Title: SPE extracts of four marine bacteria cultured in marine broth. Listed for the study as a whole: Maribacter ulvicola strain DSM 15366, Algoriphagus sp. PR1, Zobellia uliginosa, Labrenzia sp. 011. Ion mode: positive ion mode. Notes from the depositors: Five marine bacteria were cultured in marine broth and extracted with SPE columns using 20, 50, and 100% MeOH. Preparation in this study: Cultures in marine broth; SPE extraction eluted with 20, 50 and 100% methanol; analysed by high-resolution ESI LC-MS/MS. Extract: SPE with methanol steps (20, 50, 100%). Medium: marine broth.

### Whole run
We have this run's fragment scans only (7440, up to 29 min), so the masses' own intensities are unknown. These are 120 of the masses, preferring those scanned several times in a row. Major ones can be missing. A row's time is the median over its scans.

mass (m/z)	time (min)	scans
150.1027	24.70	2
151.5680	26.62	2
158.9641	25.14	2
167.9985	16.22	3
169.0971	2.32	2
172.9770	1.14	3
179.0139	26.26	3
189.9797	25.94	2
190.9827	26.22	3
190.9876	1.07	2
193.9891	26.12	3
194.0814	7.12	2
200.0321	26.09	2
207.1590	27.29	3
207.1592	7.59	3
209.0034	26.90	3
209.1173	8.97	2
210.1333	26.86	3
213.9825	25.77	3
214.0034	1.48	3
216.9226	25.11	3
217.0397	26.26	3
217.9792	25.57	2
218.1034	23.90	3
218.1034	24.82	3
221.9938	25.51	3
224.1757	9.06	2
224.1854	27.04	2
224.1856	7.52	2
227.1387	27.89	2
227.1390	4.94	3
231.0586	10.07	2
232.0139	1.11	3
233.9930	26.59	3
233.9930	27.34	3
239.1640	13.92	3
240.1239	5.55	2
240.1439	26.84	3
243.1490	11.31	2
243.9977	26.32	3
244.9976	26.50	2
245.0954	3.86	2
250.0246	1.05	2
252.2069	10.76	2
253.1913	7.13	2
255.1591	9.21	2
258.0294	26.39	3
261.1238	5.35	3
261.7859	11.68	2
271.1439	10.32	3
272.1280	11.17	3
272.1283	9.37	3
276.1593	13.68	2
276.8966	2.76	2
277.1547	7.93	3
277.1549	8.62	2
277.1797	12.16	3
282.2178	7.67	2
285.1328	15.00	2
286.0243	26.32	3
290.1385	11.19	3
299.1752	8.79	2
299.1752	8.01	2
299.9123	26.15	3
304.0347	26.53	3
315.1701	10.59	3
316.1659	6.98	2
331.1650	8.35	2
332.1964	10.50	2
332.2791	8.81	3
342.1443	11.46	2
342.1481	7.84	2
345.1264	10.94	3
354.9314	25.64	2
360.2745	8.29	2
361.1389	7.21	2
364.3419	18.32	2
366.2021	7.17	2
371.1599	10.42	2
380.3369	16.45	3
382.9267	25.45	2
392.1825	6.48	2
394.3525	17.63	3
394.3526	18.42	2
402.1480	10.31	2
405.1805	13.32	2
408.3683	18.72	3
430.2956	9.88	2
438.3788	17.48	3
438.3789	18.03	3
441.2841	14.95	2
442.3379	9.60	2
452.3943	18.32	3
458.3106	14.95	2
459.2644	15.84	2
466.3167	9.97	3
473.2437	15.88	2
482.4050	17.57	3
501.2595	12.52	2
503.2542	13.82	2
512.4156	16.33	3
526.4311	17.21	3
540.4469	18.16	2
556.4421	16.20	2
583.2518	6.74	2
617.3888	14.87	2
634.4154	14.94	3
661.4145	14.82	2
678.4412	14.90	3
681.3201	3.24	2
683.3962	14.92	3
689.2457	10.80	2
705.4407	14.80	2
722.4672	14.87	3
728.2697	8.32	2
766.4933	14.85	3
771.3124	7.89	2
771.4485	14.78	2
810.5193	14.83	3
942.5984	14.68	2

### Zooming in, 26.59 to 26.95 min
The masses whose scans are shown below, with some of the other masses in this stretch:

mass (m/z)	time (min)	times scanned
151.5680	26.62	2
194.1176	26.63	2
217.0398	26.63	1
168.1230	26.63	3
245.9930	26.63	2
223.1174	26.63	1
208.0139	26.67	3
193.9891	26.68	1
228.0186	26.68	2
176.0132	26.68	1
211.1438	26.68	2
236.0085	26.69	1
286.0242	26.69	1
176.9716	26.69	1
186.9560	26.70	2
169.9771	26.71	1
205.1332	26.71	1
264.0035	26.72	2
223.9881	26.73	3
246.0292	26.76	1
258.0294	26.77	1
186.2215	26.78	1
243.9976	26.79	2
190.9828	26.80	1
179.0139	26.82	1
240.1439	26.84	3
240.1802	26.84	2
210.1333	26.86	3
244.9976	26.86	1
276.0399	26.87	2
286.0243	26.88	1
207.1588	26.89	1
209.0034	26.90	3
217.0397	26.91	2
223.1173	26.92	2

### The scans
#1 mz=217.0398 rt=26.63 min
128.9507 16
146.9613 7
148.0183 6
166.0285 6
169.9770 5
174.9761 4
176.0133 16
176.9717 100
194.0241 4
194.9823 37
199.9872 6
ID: Reads as inorganic or metal-containing ion.

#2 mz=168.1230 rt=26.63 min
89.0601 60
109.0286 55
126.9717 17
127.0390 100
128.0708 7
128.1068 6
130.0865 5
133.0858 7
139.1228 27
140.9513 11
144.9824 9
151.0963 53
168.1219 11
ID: Losses from the precursor: NH3 to 151.0963. Ion C6H18NO4+, likely [M+NH4]+ of C6H14O4; structure open. Much of the strong signal is not assigned to this ion.

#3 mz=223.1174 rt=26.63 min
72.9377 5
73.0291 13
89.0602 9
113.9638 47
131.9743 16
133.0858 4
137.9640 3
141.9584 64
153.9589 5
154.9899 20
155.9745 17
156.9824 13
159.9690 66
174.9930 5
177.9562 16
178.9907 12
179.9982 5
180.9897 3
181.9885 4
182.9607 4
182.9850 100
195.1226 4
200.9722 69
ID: Tentative composition C9H19O6+. Much of the strong signal is not assigned to this ion.

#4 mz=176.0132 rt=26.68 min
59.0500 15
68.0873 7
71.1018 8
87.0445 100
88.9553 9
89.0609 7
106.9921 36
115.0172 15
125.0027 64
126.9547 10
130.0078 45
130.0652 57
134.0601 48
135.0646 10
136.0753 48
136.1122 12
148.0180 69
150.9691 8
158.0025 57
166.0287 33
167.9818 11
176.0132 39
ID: Losses from the precursor: H2O to 158.0025, CO to 148.0180, CH2O2 to 130.0078. Fragments with one fitting formula: 87.0445 C4H7O2+, 59.0500 C3H7O+. No formula scored well. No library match.

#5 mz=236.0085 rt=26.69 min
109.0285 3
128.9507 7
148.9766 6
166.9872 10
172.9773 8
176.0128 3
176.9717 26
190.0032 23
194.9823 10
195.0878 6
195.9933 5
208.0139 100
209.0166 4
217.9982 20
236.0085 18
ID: Reads as inorganic or metal-containing ion. This scan alone may not settle the call.

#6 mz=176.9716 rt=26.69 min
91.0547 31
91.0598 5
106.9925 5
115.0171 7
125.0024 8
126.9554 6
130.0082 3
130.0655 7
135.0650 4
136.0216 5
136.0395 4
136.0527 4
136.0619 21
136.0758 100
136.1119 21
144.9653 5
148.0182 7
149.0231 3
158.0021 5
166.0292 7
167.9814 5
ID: No formula scored well. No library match.

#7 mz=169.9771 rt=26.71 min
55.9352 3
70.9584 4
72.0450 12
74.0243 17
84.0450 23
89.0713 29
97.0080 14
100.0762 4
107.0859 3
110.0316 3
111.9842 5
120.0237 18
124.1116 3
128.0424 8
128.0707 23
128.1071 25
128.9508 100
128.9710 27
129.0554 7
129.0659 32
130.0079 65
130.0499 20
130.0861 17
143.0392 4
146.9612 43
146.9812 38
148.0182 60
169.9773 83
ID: Fragments with one fitting formula: 74.0243 C2H4NO2+. No formula scored well. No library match.

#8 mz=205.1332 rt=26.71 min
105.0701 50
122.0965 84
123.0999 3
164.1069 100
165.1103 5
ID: Composition C12H17N2O+; not identified further.

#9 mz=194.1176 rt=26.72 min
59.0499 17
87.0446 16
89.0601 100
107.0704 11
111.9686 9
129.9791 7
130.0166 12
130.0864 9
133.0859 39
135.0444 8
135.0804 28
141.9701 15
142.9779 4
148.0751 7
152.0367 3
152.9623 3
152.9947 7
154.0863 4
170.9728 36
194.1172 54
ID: Composition C11H16NO2+; not identified further.

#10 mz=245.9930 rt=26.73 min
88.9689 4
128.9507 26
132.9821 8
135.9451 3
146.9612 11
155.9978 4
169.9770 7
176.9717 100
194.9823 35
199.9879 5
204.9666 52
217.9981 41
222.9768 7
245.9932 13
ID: Reads as inorganic or metal-containing ion.

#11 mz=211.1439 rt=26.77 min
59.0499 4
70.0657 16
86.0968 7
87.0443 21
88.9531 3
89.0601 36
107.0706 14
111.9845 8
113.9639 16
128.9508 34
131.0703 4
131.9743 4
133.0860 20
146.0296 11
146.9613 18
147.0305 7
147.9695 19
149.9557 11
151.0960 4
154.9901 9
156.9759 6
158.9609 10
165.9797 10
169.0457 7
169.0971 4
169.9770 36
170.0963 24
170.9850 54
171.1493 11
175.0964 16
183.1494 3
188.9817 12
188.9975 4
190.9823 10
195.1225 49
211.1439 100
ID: Ion C11H19N2O2+, likely [M+H]+ of C11H18N2O2; structure open. Much of the strong signal is not assigned to this ion.

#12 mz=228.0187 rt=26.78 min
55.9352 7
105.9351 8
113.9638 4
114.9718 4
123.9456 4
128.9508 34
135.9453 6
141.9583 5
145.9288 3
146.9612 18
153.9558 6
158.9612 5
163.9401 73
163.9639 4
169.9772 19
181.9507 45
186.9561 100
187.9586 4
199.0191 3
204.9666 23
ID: Reads as inorganic or metal-containing ion.

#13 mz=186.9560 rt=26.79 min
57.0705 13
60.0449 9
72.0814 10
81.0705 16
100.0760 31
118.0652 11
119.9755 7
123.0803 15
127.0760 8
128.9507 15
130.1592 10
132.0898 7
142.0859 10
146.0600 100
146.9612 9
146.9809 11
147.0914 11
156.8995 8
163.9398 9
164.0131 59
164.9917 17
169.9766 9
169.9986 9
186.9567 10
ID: No formula scored well. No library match.

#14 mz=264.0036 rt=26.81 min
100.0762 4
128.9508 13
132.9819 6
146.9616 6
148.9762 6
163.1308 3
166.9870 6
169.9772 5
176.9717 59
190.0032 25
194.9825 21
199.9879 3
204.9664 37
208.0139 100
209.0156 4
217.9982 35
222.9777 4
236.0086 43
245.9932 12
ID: Reads as inorganic or metal-containing ion.

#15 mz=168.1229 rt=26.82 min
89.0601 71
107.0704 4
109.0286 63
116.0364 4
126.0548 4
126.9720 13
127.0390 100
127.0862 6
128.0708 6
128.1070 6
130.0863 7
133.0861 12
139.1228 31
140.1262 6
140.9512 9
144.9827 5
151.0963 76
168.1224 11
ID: Losses from the precursor: NH3 to 151.0963, H2O + NH3 to 133.0861. Ion C6H18NO4+, likely [M+NH4]+ of C6H14O4; structure open.

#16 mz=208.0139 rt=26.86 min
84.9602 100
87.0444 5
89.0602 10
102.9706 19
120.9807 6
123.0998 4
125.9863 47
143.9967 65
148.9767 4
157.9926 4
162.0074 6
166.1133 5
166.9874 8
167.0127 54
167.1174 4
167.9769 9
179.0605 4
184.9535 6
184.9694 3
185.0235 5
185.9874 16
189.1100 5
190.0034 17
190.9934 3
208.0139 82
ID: Reads as calcium adduct ion (CaC5H9N2O3Na+).

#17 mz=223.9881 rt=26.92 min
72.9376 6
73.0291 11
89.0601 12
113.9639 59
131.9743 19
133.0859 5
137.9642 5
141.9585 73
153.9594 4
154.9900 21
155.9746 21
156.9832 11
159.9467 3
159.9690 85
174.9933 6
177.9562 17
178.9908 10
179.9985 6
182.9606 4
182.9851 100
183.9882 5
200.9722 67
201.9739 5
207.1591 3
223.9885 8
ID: Reads as inorganic or metal-containing ion.

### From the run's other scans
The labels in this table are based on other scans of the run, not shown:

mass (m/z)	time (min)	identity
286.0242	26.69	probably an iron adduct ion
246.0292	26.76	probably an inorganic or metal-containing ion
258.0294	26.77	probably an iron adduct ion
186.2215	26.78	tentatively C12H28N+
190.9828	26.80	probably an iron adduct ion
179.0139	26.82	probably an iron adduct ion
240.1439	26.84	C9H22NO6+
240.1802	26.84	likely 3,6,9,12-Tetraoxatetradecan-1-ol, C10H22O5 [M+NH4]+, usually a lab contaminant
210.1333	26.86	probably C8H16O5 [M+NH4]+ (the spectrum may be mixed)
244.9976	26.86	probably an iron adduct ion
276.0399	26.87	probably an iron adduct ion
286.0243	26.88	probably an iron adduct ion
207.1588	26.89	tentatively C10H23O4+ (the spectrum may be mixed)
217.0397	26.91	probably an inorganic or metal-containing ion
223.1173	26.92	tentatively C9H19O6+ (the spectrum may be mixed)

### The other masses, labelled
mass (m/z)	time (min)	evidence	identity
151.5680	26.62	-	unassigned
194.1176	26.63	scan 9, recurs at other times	C11H16NO2+ (perhaps background, or a peak's tail)
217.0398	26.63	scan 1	probably an inorganic or metal-containing ion
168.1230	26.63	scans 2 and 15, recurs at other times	probably C6H14O4 [M+NH4]+ (the spectrum may be mixed) (perhaps background, or a peak's tail)
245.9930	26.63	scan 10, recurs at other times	probably an inorganic or metal-containing ion (perhaps background, or a peak's tail)
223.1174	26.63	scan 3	tentatively C9H19O6+ (the spectrum may be mixed)
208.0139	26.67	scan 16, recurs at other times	probably a calcium adduct ion (perhaps background, or a peak's tail)
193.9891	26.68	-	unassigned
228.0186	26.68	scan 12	probably an inorganic or metal-containing ion
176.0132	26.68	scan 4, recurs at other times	unassigned (perhaps background, or a peak's tail)
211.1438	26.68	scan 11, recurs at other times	probably C11H18N2O2 [M+H]+ (the spectrum may be mixed) (perhaps background, or a peak's tail)
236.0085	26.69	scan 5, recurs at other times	probably an inorganic or metal-containing ion (perhaps background, or a peak's tail)
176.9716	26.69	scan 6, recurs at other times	unassigned (perhaps background, or a peak's tail)
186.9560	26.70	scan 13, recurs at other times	unassigned (perhaps background, or a peak's tail)
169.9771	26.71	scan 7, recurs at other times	unassigned (perhaps background, or a peak's tail)
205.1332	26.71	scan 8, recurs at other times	C12H17N2O+ (perhaps background, or a peak's tail)
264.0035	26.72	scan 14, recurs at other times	probably an inorganic or metal-containing ion (perhaps background, or a peak's tail)
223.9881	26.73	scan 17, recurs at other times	probably an inorganic or metal-containing ion (perhaps background, or a peak's tail)
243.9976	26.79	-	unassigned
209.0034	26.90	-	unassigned